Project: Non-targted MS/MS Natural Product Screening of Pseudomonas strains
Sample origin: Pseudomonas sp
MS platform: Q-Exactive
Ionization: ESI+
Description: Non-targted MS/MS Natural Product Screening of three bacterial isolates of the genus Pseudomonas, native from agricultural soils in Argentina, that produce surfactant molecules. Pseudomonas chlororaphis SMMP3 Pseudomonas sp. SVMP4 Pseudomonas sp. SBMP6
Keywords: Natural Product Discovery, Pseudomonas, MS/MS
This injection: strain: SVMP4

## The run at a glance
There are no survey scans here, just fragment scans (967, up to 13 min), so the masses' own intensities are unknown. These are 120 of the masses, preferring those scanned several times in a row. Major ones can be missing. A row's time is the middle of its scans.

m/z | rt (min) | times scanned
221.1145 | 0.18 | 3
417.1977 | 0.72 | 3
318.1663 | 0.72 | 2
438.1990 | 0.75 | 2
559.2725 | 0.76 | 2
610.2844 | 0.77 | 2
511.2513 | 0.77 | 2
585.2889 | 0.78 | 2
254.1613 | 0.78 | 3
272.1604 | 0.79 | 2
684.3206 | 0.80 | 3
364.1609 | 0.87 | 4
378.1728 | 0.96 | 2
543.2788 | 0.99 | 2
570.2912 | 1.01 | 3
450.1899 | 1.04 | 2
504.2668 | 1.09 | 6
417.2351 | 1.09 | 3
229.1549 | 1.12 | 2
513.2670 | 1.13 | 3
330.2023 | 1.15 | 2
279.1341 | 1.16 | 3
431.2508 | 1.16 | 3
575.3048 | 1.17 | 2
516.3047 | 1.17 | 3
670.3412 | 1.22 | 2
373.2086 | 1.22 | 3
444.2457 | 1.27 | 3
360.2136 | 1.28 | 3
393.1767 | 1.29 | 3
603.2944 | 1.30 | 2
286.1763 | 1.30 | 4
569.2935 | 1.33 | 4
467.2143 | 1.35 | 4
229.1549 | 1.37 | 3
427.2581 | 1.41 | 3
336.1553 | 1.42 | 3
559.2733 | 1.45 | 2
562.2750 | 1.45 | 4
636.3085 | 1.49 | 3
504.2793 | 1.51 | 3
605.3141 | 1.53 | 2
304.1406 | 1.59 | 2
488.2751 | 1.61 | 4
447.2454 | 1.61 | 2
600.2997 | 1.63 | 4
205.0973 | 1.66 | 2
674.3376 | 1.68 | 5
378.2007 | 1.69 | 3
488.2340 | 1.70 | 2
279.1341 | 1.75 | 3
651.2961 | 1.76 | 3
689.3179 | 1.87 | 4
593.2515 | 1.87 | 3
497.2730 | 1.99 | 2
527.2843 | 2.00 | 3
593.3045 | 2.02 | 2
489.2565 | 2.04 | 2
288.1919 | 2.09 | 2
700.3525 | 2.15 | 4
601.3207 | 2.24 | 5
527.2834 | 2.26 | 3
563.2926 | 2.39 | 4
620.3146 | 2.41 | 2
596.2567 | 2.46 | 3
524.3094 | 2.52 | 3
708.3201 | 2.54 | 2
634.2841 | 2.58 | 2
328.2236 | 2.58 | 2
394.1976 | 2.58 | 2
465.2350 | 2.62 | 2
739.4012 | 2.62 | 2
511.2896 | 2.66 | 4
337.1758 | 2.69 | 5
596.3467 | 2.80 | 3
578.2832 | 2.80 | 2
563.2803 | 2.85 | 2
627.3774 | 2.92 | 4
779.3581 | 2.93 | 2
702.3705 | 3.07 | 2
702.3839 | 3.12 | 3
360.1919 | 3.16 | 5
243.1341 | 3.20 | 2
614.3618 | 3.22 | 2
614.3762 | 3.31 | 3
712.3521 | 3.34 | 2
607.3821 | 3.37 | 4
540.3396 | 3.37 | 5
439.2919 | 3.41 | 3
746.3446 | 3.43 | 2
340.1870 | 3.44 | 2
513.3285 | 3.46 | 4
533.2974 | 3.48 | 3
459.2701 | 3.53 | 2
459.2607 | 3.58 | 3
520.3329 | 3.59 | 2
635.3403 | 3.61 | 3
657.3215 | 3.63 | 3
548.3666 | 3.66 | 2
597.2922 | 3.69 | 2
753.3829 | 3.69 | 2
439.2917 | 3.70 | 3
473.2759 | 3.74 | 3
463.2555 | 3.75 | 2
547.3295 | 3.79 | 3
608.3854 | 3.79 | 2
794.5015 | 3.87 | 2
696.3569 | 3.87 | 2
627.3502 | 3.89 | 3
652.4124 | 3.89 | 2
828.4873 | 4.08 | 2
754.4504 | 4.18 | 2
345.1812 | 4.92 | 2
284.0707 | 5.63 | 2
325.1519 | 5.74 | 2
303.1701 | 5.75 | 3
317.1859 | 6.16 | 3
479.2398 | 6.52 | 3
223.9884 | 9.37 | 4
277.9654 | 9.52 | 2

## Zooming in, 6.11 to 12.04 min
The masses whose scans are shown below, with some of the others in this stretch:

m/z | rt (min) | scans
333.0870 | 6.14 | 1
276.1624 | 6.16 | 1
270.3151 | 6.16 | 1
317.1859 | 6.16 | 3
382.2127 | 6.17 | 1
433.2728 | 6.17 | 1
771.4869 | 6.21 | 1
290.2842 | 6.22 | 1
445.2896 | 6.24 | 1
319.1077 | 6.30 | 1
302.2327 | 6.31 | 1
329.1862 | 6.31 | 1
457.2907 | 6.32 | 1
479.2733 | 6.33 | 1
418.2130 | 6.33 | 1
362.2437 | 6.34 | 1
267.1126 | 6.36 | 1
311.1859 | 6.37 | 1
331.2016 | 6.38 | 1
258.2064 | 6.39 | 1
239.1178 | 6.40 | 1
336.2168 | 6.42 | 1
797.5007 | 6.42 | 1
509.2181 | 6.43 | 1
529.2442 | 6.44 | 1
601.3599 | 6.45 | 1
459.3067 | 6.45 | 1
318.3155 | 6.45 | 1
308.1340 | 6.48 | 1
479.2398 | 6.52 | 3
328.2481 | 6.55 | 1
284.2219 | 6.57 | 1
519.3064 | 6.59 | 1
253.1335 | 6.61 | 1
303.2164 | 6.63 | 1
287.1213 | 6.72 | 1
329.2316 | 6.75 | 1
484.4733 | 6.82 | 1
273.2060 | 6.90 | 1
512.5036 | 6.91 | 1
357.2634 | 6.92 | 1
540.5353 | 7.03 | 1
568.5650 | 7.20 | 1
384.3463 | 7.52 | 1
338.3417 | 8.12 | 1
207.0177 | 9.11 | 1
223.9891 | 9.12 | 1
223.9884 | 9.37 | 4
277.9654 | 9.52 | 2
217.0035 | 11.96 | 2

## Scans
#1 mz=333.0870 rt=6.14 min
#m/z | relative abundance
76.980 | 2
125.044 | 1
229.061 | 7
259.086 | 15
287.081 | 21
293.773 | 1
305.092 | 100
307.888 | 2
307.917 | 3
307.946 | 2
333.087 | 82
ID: Likely formula C19H12N2O4 ([M+H]+, ion C19H13N2O4+). Class: Harmala alkaloids.
Annotated peaks:
- 229.061 C12H9N2O3+ (loss of C7H4O)
- 259.086 C17H11N2O+ (loss of C2H2O3)
- 287.081 C18H11N2O2+ (loss of CH2O2)
- 305.092 C18H13N2O3+ (loss of CO)
- 333.087 C19H13N2O4+ (precursor)
Candidates for C19H12N2O4 [M+H]+, with the chance of each:
- O=C(O)c1cc2c([nH]c3ccccc32)c(C(=O)c2ccc(O)cc2)n1 (in silico) (0.18)
- none of these (0.82)

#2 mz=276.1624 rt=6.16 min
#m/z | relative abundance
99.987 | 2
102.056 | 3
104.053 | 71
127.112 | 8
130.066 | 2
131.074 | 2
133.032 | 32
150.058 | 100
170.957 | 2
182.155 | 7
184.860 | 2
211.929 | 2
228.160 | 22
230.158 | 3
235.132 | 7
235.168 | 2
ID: Met-C8:0, C13H25NO3S, [M+H]+, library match (level 2). SMILES CCCCCCCC(=O)NC(CCSC)C(=O)O.
Annotated peaks:
- 102.056 C4H8NO2+ (loss of C9H18OS)
- 104.053 C4H10NS+ (loss of C9H16O3)
- 127.112 C8H15O+ (*C(=O)CCCCCCC)
- 133.032 C5H9O2S+ (*C(CCSC)C(=O)O)
- 150.058 C5H12NO2S+ (*NC(CCSC)C(=O)O)
- 182.155 C11H20NO+ (loss of C2H6O2S)
- 228.160 C12H22NO3+ (loss of CH4S)
- 230.158 C12H24NOS+ (loss of CH2O2)

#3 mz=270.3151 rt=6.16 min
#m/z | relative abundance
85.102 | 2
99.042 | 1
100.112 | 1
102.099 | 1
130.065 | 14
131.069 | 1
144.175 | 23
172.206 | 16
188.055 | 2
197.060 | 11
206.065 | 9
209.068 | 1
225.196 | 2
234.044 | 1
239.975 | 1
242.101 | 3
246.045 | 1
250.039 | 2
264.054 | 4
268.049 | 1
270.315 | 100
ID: Ion formula C18H40N+; adduct and structure open.

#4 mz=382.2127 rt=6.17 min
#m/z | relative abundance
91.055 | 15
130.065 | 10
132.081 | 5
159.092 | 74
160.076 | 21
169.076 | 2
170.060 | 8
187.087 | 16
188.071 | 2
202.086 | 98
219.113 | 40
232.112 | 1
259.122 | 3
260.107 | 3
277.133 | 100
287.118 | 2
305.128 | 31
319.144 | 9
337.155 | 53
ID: Tentative composition C22H28N3O3+.
Annotated peaks:
- 91.055 C7H7+
- 130.065 C9H8N+
- 132.081 C9H10N+
- 159.092 C10H11N2+
- 160.076 C10H10NO+
- 170.060 C11H8NO+
- 187.087 C11H11N2O+ (loss of C11H17NO2)
- 202.086 C12H12NO2+ (loss of C10H16N2O)
- 219.113 C12H15N2O2+ (loss of C10H13NO)
- 277.133 C18H17N2O+ (loss of C4H11NO2)
- 305.128 C19H17N2O2+
- 319.144 C20H19N2O2+
- 337.155 C20H21N2O3+ (loss of C2H7N)

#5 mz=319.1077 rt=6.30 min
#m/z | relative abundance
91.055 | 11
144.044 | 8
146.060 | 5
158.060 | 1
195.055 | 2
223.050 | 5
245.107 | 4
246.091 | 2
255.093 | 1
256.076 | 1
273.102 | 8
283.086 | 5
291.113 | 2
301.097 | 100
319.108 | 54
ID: Likely formula C19H14N2O3 ([M+H]+, ion C19H15N2O3+).
Annotated peaks:
- 91.055 C7H7+
- 144.044 C9H6NO+ (loss of C10H9NO2)
- 146.060 C9H8NO+ (loss of C10H7NO2)
- 223.050 C13H7N2O2+ (loss of C6H8O)
- 245.107 C17H13N2+ (loss of C2H2O3)
- 273.102 C18H13N2O+ (loss of CH2O2)
- 283.086 C19H11N2O+ (loss of 2 H2O)
- 301.097 C19H13N2O2+ (loss of H2O)
- 319.108 C19H15N2O3+ (precursor)

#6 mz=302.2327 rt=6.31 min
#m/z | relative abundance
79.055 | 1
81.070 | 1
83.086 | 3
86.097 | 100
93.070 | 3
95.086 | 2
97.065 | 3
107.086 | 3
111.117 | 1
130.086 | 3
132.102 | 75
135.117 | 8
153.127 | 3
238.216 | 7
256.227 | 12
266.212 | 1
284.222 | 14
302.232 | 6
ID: Likely formula C16H31NO4 ([M+H]+, ion C16H32NO4+). Class: Carboxylic acids and derivatives.
Annotated peaks:
- 86.097 C5H12N+
- 132.102 C6H14NO2+ (loss of C10H18O2)
- 135.117 C10H15+
- 238.216 C15H28NO+ (loss of CH2O2 + H2O)
- 256.227 C15H30NO2+ (loss of CH2O2)
- 284.222 C16H30NO3+ (loss of H2O)
- 302.232 C16H32NO4+ (precursor)

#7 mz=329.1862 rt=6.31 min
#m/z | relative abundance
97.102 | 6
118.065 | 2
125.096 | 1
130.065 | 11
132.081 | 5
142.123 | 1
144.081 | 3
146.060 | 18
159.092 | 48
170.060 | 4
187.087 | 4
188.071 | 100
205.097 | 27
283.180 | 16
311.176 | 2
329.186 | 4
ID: Likely formula C19H24N2O3 ([M+H]+, ion C19H25N2O3+). Class: Carboxylic acids and derivatives.
Annotated peaks:
- 97.102 C7H13+
- 130.065 C9H8N+ (loss of C10H17NO3)
- 132.081 C9H10N+ (loss of C10H15NO3)
- 146.060 C9H8NO+ (loss of C10H17NO2)
- 159.092 C10H11N2+ (loss of C9H14O3)
- 187.087 C11H11N2O+ (loss of C8H14O2)
- 188.071 C11H10NO2+ (loss of C8H15NO)
- 205.097 C11H13N2O2+ (loss of C8H12O)
- 283.180 C18H23N2O+ (loss of CH2O2)
- 329.186 C19H25N2O3+ (precursor)

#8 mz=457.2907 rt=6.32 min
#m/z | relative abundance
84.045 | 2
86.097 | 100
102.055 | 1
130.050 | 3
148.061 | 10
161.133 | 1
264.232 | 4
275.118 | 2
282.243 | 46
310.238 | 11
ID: Likely formula C23H40N2O7 ([M+H]+, ion C23H41N2O7+). Another ion of the same compound would help confirm this.
Annotated peaks:
- 86.097 C5H12N+
- 148.061 C5H10NO4+
- 264.232 C17H30NO+ (loss of C6H11NO6)
- 282.243 C17H32NO2+ (loss of C6H9NO5)
- 310.238 C18H32NO3+ (loss of C5H9NO4)

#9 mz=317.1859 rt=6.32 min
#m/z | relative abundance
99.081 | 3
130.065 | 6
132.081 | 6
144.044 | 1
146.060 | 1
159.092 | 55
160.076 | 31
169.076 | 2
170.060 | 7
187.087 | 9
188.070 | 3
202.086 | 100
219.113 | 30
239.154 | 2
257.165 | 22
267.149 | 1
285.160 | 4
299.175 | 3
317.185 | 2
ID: Level 3: related to the [M+H]+ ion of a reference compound, CCCCCC(=O)NC(Cc1c[nH]c2ccccc12)C(=O)O, with +CH2 (+14.0157 Da). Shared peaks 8, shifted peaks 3. Likely C18H24N2O3, observed as [M+H]+. Most simply one more CH2 (methylated form or homolog), position undetermined.
Annotated peaks:
- 99.081 C6H11O+
- 130.065 C9H8N+ (loss of C9H17NO3)
- 132.081 C9H10N+ (loss of C9H15NO3)
- 146.060 C9H8NO+ (loss of C9H17NO2)
- 159.092 C10H11N2+ (loss of C8H14O3)
- 160.076 C10H10NO+ (loss of C8H15NO2)
- 169.076 C11H9N2+ (loss of C7H16O3)
- 170.060 C11H8NO+ (loss of C7H17NO2)
- 187.087 C11H11N2O+ (loss of C7H14O2)
- 188.070 C11H10NO2+ (loss of C7H15NO)
- 202.086 C12H12NO2+ (loss of C6H13NO)
- 219.113 C12H15N2O2+ (loss of C6H10O)
- 239.154 C16H19N2+ (loss of C2H6O3)
- 257.165 C16H21N2O+ (loss of C2H4O2)
- 285.160 C17H21N2O2+ (loss of CH4O)
- 299.175 C18H23N2O2+ (loss of H2O)
- 317.185 C18H25N2O3+ (precursor)

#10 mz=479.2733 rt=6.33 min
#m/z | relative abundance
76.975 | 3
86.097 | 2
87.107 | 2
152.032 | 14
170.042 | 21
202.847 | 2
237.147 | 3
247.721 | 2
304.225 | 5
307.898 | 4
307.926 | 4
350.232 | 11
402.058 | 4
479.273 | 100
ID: Appears at about the same time as scan 8, and together they fit one molecule, C23H40N2O7, as [M+H]+ there and [M+Na]+ here. So this ion is probably C23H40N2NaO7+.
Annotated peaks:
- 86.097 C5H12N+
- 152.032 C5H7NNaO3+
- 170.042 C5H9NNaO4+
- 237.147 C12H22NaO3+
- 304.225 C17H31NNaO2+ (loss of C6H9NO5)
- 350.232 C20H32NO4+ (loss of C3H8NNaO3)
- 479.273 C23H40N2NaO7+ (precursor)

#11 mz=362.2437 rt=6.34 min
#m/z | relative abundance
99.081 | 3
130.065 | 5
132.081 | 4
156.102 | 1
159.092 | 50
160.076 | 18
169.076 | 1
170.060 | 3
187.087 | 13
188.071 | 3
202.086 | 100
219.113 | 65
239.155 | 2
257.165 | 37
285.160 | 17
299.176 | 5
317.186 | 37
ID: Tentative composition C20H32N3O3+.
Annotated peaks:
- 130.065 C9H8N+
- 159.092 C10H11N2+
- 160.076 C10H10NO+
- 187.087 C11H11N2O+ (loss of C9H21NO2)
- 202.086 C12H12NO2+ (loss of C8H20N2O)
- 219.113 C12H15N2O2+ (loss of C8H17NO)
- 257.165 C16H21N2O+ (loss of C4H11NO2)
- 285.160 C17H21N2O2+
- 299.176 C18H23N2O2+
- 317.186 C18H25N2O3+ (loss of C2H7N)

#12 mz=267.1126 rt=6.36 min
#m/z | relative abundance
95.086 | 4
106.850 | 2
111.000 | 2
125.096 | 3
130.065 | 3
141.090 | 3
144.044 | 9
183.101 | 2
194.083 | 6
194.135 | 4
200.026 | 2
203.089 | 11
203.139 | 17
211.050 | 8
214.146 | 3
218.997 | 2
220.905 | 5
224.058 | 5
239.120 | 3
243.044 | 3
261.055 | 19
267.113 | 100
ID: Precursor loses C4H8 to 211.050. Low-mass fragments fit 125.096 C8H13O+, 95.086 C7H11+. Formula: undetermined. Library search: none.

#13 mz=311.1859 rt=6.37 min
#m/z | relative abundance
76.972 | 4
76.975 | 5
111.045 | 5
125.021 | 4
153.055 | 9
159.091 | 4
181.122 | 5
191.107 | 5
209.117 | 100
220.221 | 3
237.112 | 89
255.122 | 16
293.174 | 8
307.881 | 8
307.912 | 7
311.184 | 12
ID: Likely formula C17H26O5 ([M+H]+, ion C17H27O5+).
Annotated peaks:
- 111.045 C6H7O2+
- 153.055 C8H9O3+ (loss of C9H18O2)
- 191.107 C12H15O2+ (loss of C5H12O3)
- 209.117 C12H17O3+ (loss of C5H10O2)
- 237.112 C13H17O4+ (loss of C4H10O)
- 255.122 C13H19O5+ (loss of C4H8)
- 293.174 C17H25O4+ (loss of H2O)
- 311.184 C17H27O5+ (precursor)

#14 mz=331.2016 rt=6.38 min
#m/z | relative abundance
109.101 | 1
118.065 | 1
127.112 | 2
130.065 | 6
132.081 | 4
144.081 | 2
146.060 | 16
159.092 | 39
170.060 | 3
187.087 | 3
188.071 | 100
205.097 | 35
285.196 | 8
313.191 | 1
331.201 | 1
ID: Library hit: Trp-C8:0; C19H26N2O3; [M+H]+; CCCCCCCC(=O)NC(Cc1c[nH]c2ccccc12)C(=O)O.
Annotated peaks:
- 109.101 C8H13+
- 118.065 C8H8N+ (*c1c[nH]c2ccccc12)
- 127.112 C8H15O+ (*C(=O)CCCCCCC)
- 130.065 C9H8N+ indolylmethyl (quinolinium)
- 132.081 C9H10N+ (*Cc1c[nH]c2ccccc12)
- 144.081 C10H10N+ (loss of C9H17NO3)
- 146.060 C9H8NO+ (loss of C10H19NO2)
- 159.092 C10H11N2+ tryptophan immonium
- 170.060 C11H8NO+ (loss of C8H19NO2)
- 187.087 C11H11N2O+ (loss of C8H16O2)
- 188.071 C11H10NO2+ (*C(Cc1c[nH]c2ccccc12)C(=O)O)
- 205.097 C11H13N2O2+ (*NC(Cc1c[nH]c2ccccc12)C(=O)O)
- 285.196 C18H25N2O+ (loss of CH2O2)
- 313.191 C19H25N2O2+ (loss of H2O)
- 331.201 C19H27N2O3+ (precursor)

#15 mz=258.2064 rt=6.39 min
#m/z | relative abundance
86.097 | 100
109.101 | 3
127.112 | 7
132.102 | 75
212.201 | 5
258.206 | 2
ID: Likely formula C14H27NO3 ([M+H]+, ion C14H28NO3+). Class: Carboxylic acids and derivatives.
Annotated peaks:
- 86.097 C5H12N+ (loss of C9H16O3)
- 127.112 C8H15O+ (loss of C6H13NO2)
- 132.102 C6H14NO2+ (loss of C8H14O)
- 212.201 C13H26NO+ (loss of CH2O2)
- 258.206 C14H28NO3+ (precursor)
Candidates for C14H27NO3 [M+H]+, with the chance of each:
- Leu-C8:0, CCCCCCCC(=O)NC(CC(C)C)C(=O)O (0.14)
- 3-methyl-2-(octanoylamino)pentanoic acid, CCCCCCCC(=O)NC(C(=O)O)C(C)CC (in silico) (0.06)
- none of these (0.80)

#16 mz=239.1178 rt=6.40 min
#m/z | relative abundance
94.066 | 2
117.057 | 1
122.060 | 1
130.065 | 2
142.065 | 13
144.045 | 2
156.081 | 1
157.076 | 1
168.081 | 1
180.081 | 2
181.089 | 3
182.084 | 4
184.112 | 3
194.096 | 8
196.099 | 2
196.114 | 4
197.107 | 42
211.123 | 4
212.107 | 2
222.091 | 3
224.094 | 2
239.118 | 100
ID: Ion formula C15H15N2O+; adduct and structure open. Class: Indoles and derivatives.
Annotated peaks:
- 94.066 C6H8N+ (loss of C9H7NO)
- 130.065 C9H8N+ (loss of C6H7NO)
- 142.065 C10H8N+ (loss of C5H7NO)
- 144.045 C9H6NO+ (loss of C6H9N)
- 180.081 C13H10N+ (loss of C2H5NO)
- 184.112 C13H14N+ (loss of C2HNO)
- 194.096 C14H12N+ (loss of CH3NO)
- 197.107 C13H13N2+ (loss of C2H2O)
- 211.123 C14H15N2+ (loss of CO)
- 222.091 C15H12NO+ (loss of NH3)
- 239.118 C15H15N2O+ (precursor)

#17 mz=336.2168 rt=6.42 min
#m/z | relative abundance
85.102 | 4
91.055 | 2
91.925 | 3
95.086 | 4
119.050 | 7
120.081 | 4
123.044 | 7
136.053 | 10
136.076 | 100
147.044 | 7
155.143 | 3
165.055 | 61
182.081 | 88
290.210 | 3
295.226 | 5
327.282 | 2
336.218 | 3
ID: Level 2: C10:0 N-Acyl Tyrosine | C19H29NO4 | [M+H]+ | CCCCCCCCCC(=O)NC(Cc1ccc(O)cc1)C(=O)O.
Annotated peaks:
- 85.102 C6H13+ (*CCCCCC)
- 91.055 C7H7+ benzyl/tropylium
- 95.086 C7H11+
- 119.050 C8H7O+
- 120.081 C8H10N+ phenylalanine immonium
- 123.044 C7H7O2+
- 136.076 C8H10NO+ tyrosine immonium
- 147.044 C9H7O2+ (loss of C10H23NO2)
- 155.143 C10H19O+ (*C(=O)CCCCCCCCC)
- 165.055 C9H9O3+ (*C(Cc1ccc(O)cc1)C(=O)O)
- 182.081 C9H12NO3+ (*NC(Cc1ccc(O)cc1)C(=O)O)
- 336.218 C19H30NO4+ (precursor)

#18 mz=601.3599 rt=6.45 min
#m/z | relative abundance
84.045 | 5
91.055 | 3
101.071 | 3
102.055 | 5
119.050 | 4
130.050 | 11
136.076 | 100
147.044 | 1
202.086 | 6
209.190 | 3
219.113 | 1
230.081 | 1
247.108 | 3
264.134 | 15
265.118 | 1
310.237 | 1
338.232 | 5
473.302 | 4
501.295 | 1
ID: Tentative composition C32H49N4O7+.
Annotated peaks:
- 84.045 C4H6NO+
- 102.055 C4H8NO2+
- 130.050 C5H8NO3+
- 136.076 C8H10NO+
- 202.086 C12H12NO2+
- 264.134 C13H18N3O3+
- 338.232 C19H32NO4+
- 473.302 C27H41N2O5+ (loss of C5H8N2O2)

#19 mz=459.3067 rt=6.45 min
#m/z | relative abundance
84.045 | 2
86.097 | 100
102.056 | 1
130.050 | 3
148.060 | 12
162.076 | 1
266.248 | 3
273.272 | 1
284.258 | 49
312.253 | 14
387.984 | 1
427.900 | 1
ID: Likely formula C23H42N2O7 ([M+H]+, ion C23H43N2O7+).
Annotated peaks:
- 86.097 C5H12N+
- 148.060 C5H10NO4+
- 284.258 C17H34NO2+ (loss of C6H9NO5)
- 312.253 C18H34NO3+ (loss of C5H9NO4)

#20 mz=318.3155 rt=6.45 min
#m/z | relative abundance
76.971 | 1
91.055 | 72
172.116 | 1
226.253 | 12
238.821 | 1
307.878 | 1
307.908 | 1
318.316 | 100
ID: Ion formula C22H40N+; adduct and structure open. Class: Benzene and substituted derivatives.
Annotated peaks:
- 91.055 C7H7+
- 226.253 C15H32N+ (loss of C7H8)
- 318.316 C22H40N+ (precursor)

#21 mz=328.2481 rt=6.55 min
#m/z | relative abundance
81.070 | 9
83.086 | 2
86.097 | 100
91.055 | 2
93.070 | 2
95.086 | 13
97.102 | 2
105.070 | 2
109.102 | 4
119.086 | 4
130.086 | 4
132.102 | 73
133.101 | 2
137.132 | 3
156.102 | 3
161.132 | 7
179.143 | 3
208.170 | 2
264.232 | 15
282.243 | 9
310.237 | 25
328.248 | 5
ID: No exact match. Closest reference: 3-hydroxydecanoyl leucine, CCCCCCCC(O)CC(=O)NC(CC(C)C)C(=O)O ([M+H]+ 302.2326), shifted by +26.0157 (+C2H2). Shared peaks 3, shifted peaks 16. That gives C18H33NO4 ([M+H]+). Suggests C2H2 more (two carbons and a double bond).
Annotated peaks:
- 81.070 C6H9+
- 83.086 C6H11+
- 86.097 C5H12N+
- 93.070 C7H9+
- 95.086 C7H11+
- 105.070 C8H9+
- 109.102 C8H13+
- 119.086 C9H11+
- 130.086 C6H12NO2+ (loss of C12H22O2)
- 132.102 C6H14NO2+ (loss of C12H20O2)
- 133.101 C10H13+
- 137.132 C10H17+ (loss of C8H17NO4)
- 156.102 C8H14NO2+ (loss of C10H20O2)
- 161.132 C12H17+
- 179.143 C12H19O+ (loss of C6H15NO3)
- 264.232 C17H30NO+ (loss of CH2O2 + H2O)
- 282.243 C17H32NO2+ (loss of CH2O2)
- 310.237 C18H32NO3+ (loss of H2O)
- 328.248 C18H34NO4+ (precursor)

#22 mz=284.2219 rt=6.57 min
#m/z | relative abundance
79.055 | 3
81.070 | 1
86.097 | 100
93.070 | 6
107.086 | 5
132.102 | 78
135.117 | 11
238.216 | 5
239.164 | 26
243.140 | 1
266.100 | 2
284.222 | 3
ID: Likely formula C16H29NO3 ([M+H]+, ion C16H30NO3+). Class: Carboxylic acids and derivatives.
Annotated peaks:
- 86.097 C5H12N+ (loss of C11H18O3)
- 93.070 C7H9+ (loss of C9H21NO3)
- 107.086 C8H11+ (loss of C8H19NO3)
- 132.102 C6H14NO2+ (loss of C10H16O)
- 135.117 C10H15+ (loss of C6H15NO3)
- 238.216 C15H28NO+ (loss of CH2O2)
- 239.164 C14H23O3+ (loss of C2H7N)
- 284.222 C16H30NO3+ (precursor)

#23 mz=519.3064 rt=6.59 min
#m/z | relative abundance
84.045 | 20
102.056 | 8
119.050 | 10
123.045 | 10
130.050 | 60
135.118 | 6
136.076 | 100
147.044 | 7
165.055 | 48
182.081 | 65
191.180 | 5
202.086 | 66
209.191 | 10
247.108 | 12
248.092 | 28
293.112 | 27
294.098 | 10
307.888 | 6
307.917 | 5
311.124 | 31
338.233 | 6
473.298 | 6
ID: Likely formula C28H42N2O7 ([M+H]+, ion C28H43N2O7+). Class: Carboxylic acids and derivatives.
Annotated peaks:
- 84.045 C4H6NO+
- 119.050 C8H7O+
- 123.045 C7H7O2+
- 130.050 C5H8NO3+
- 135.118 C10H15+
- 136.076 C8H10NO+
- 147.044 C9H7O2+
- 165.055 C9H9O3+
- 182.081 C9H12NO3+
- 191.180 C14H23+
- 202.086 C12H12NO2+
- 209.191 C14H25O+
- 247.108 C13H15N2O3+
- 248.092 C13H14NO4+
- 294.098 C14H16NO6+
- 311.124 C14H19N2O6+
- 338.233 C19H32NO4+ (loss of C9H11NO3)

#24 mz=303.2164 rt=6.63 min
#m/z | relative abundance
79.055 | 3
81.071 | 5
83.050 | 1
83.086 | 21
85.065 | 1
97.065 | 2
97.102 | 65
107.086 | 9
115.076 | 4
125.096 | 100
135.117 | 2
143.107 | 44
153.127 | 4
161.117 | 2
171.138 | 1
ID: Likely formula C16H30O5 ([M+H]+, ion C16H31O5+).
Annotated peaks:
- 81.071 C6H9+
- 83.086 C6H11+
- 97.102 C7H13+
- 107.086 C8H11+
- 125.096 C8H13O+ (loss of C8H18O4)
- 143.107 C8H15O2+ (loss of C8H16O3)
Candidates for C16H30O5 [M+H]+, with the chance of each:
- 8-(8-hydroxyoctanoyloxy)octanoic acid, O=C(O)CCCCCCCOC(=O)CCCCCCCO (0.10)
- none of these (0.90)

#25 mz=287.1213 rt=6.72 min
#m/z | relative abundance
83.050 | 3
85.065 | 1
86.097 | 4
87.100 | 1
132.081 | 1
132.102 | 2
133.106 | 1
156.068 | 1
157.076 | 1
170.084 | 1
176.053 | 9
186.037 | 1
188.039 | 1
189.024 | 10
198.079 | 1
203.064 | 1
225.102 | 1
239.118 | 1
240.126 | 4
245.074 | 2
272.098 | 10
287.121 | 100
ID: Likely formula C16H18N2OS ([M+H]+, ion C16H19N2OS+).
Annotated peaks:
- 83.050 C5H7O+
- 85.065 C5H9O+
- 86.097 C5H12N+
- 132.081 C9H10N+ (loss of C7H9NOS)
- 157.076 C10H9N2+ (loss of C6H10OS)
- 170.084 C11H10N2+•
- 176.053 C10H10NS+ (loss of C6H9NO)
- 186.037 C11H8NS+ (loss of C5H11NO)
- 189.024 C10H7NOS+•
- 198.079 C12H10N2O+•
- 203.064 C11H11N2S+ (loss of C5H8O)
- 225.102 C14H13N2O+ (loss of C2H6S)
- 239.118 C15H15N2O+ (loss of CH4S)
- 240.126 C15H16N2O+•
- 245.074 C13H13N2OS+ (loss of C3H6)
- 272.098 C15H16N2OS+•
- 287.121 C16H19N2OS+ (precursor)

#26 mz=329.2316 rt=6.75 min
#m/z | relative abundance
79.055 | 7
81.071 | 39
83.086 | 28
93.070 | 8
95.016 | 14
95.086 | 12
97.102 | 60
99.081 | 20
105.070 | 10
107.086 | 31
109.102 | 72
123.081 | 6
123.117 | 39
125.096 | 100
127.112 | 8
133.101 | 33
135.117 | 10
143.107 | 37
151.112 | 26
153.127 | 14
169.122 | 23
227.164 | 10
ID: Ion formula C18H33O5+; adduct and structure open.
Annotated peaks:
- 79.055 C6H7+
- 81.071 C6H9+
- 83.086 C6H11+
- 93.070 C7H9+
- 95.086 C7H11+
- 97.102 C7H13+
- 99.081 C6H11O+
- 105.070 C8H9+
- 107.086 C8H11+
- 109.102 C8H13+
- 123.081 C8H11O+
- 123.117 C9H15+
- 125.096 C8H13O+
- 127.112 C8H15O+
- 133.101 C10H13+
- 135.117 C10H15+ (loss of C8H18O5)
- 143.107 C8H15O2+ (loss of C10H18O3)
- 151.112 C10H15O+ (loss of C8H18O4)
- 153.127 C10H17O+ (loss of C8H16O4)
- 169.122 C10H17O2+ (loss of C8H16O3)
- 227.164 C13H23O3+ (loss of C5H10O2)

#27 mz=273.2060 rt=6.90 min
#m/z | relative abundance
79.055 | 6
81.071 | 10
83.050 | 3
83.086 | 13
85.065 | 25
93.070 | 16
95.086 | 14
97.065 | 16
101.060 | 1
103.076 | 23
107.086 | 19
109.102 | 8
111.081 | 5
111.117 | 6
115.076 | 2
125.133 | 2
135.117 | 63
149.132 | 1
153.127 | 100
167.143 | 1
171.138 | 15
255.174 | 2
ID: Likely formula C15H28O4 ([M+H]+, ion C15H29O4+). Class: Fatty Acyls.
Annotated peaks:
- 79.055 C6H7+
- 81.071 C6H9+ (loss of C9H20O4)
- 83.086 C6H11+ (loss of C9H18O4)
- 85.065 C5H9O+ (loss of C10H20O3)
- 93.070 C7H9+
- 95.086 C7H11+ (loss of C8H18O4)
- 97.065 C6H9O+ (loss of C9H20O3)
- 103.076 C5H11O2+ (loss of C10H18O2)
- 107.086 C8H11+
- 109.102 C8H13+ (loss of C7H16O4)
- 111.081 C7H11O+ (loss of C8H18O3)
- 111.117 C8H15+ (loss of C7H14O4)
- 135.117 C10H15+
- 153.127 C10H17O+ (loss of C5H12O3)
- 171.138 C10H19O2+ (loss of C5H10O2)
Candidates for C15H28O4 [M+H]+, with the chance of each:
- CCCCC(=O)OCCCCCCCCCC(=O)O (in silico) (0.10)
- 3-pentanoyloxydecanoic acid, CCCCCCCC(CC(=O)O)OC(=O)CCCC (0.07)
- none of these (0.83)

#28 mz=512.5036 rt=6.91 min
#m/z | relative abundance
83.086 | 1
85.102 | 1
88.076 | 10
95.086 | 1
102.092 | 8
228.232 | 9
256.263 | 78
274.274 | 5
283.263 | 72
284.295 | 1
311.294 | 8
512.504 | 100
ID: Ion formula C32H66NO3+; adduct and structure open.
Annotated peaks:
- 88.076 C4H10NO+
- 102.092 C5H12NO+
- 228.232 C14H30NO+
- 256.263 C16H34NO+
- 274.274 C16H36NO2+
- 283.263 C18H35O2+
- 311.294 C20H39O2+
- 512.504 C32H66NO3+ (precursor)

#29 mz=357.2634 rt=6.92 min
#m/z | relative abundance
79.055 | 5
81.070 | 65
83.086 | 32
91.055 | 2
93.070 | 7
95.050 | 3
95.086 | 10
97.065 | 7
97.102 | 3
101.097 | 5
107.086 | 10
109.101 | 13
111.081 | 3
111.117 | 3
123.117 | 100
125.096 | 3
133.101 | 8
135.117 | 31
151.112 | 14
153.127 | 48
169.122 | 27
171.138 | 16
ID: Likely formula C20H36O5 ([M+H]+, ion C20H37O5+).
Annotated peaks:
- 79.055 C6H7+
- 81.070 C6H9+
- 83.086 C6H11+
- 93.070 C7H9+
- 95.086 C7H11+
- 97.065 C6H9O+
- 101.097 C6H13O+
- 107.086 C8H11+
- 109.101 C8H13+
- 123.117 C9H15+
- 133.101 C10H13+
- 135.117 C10H15+
- 151.112 C10H15O+
- 153.127 C10H17O+
- 169.122 C10H17O2+ (loss of C10H20O3)
- 171.138 C10H19O2+ (loss of C10H18O3)

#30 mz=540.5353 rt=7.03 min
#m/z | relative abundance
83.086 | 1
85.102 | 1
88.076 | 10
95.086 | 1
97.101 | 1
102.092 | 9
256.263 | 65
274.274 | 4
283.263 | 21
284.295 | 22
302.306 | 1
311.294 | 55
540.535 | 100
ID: Ion formula C34H70NO3+; adduct and structure open.
Annotated peaks:
- 88.076 C4H10NO+
- 102.092 C5H12NO+
- 256.263 C16H34NO+
- 274.274 C16H36NO2+
- 283.263 C18H35O2+
- 284.295 C18H38NO+
- 311.294 C20H39O2+
- 540.535 C34H70NO3+ (precursor)

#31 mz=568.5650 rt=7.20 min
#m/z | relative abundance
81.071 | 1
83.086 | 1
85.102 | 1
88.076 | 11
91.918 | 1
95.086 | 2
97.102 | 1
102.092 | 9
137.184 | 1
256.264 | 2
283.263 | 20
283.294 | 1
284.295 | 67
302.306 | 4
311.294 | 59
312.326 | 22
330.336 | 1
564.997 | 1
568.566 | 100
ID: Ion formula C36H74NO3+; adduct and structure open. Class: Fatty Acyls.
Annotated peaks:
- 283.263 C18H35O2+
- 284.295 C18H38NO+
- 302.306 C18H40NO2+
- 311.294 C20H39O2+
- 312.326 C20H42NO+
- 568.566 C36H74NO3+ (precursor)

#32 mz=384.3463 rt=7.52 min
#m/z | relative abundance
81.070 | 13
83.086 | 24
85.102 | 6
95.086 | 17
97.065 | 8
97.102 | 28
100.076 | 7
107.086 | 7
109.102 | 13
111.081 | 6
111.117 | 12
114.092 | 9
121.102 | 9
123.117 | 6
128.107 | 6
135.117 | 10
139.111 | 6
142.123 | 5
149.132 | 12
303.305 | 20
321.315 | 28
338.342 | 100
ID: Likely formula C23H45NO3 ([M+H]+, ion C23H46NO3+).
Annotated peaks:
- 81.070 C6H9+
- 83.086 C6H11+
- 85.102 C6H13+
- 95.086 C7H11+
- 97.065 C6H9O+
- 97.102 C7H13+
- 100.076 C5H10NO+
- 107.086 C8H11+
- 109.102 C8H13+
- 111.081 C7H11O+
- 111.117 C8H15+
- 114.092 C6H12NO+
- 121.102 C9H13+
- 123.117 C9H15+
- 128.107 C7H14NO+
- 135.117 C10H15+
- 139.111 C9H15O+
- 142.123 C8H16NO+
- 149.132 C11H17+
- 303.305 C22H39+
- 321.315 C22H41O+ (loss of CH5NO2)
- 338.342 C22H44NO+ (loss of CH2O2)
Candidates for C23H45NO3 [M+H]+, with the chance of each:
- 23-amino-23-oxotricosanoic acid, NC(=O)CCCCCCCCCCCCCCCCCCCCCC(=O)O (0.14)
- none of these (0.86)

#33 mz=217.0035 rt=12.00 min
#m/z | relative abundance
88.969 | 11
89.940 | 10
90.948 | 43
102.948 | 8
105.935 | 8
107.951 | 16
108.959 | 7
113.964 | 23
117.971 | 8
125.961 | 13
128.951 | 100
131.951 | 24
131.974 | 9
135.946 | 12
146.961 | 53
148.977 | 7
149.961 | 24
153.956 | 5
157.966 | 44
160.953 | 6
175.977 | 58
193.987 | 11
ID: Likely inorganic or metal-containing ion.

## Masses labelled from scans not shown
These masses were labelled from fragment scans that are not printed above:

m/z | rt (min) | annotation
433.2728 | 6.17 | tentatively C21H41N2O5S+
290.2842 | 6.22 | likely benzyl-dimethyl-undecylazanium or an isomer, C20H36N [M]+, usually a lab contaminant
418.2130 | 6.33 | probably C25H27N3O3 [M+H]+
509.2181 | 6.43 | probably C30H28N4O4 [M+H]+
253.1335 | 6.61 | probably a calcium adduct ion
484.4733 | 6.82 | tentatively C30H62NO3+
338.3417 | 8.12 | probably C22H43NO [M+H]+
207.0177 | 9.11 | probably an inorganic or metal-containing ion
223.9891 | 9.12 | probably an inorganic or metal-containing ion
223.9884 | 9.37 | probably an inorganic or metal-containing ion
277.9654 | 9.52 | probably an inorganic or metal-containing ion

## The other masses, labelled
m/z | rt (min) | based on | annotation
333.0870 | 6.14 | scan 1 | probably C19H12N2O4 [M+H]+
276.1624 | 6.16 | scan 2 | putatively Met-C8:0, C13H25NO3S [M+H]+
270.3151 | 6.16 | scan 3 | probably C18H40N+
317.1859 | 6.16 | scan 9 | probably C18H24N2O3 [M+H]+
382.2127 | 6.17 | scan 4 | tentatively C22H28N3O3+
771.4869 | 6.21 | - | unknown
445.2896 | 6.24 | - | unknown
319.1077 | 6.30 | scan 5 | probably C19H14N2O3 [M+H]+
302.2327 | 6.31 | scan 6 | probably C16H31NO4 [M+H]+
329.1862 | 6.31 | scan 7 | probably C19H24N2O3 [M+H]+
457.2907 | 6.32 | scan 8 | probably C23H40N2O7 [M+H]+
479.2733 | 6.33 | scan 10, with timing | probably [M+Na]+ of the molecule that gives 457.2907 (C23H40N2O7)
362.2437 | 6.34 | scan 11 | tentatively C20H32N3O3+
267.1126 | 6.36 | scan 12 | unknown
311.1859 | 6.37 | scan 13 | probably C17H26O5 [M+H]+
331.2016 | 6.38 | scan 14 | putatively Trp-C8:0, C19H26N2O3 [M+H]+
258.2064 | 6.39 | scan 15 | probably C14H27NO3 [M+H]+
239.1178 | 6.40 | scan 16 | C15H15N2O+
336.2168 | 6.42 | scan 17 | putatively C10:0 N-Acyl Tyrosine, C19H29NO4 [M+H]+
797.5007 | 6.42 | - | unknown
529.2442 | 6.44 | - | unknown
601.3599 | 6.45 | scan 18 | tentatively C32H49N4O7+
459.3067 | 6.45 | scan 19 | probably C23H42N2O7 [M+H]+
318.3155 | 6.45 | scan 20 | C22H40N+
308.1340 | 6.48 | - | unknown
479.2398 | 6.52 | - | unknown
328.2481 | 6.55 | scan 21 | probably C18H33NO4 [M+H]+
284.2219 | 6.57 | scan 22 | probably C16H29NO3 [M+H]+
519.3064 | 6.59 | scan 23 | probably C28H42N2O7 [M+H]+
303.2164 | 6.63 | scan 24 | probably C16H30O5 [M+H]+
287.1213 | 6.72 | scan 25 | probably C16H18N2OS [M+H]+
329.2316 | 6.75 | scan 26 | C18H33O5+
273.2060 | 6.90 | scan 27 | probably C15H28O4 [M+H]+
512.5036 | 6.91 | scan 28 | C32H66NO3+
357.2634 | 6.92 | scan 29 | probably C20H36O5 [M+H]+
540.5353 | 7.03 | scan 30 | C34H70NO3+
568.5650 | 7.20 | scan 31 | C36H74NO3+
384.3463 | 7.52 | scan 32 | probably C23H45NO3 [M+H]+
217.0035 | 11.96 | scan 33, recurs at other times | probably an inorganic or metal-containing ion (perhaps background, or a peak's tail)

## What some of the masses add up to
- At 6.32 min, 2 masses probably come from one molecule, C23H40N2O7: 457.2907 [M+H]+ and 479.2733 [M+Na]+.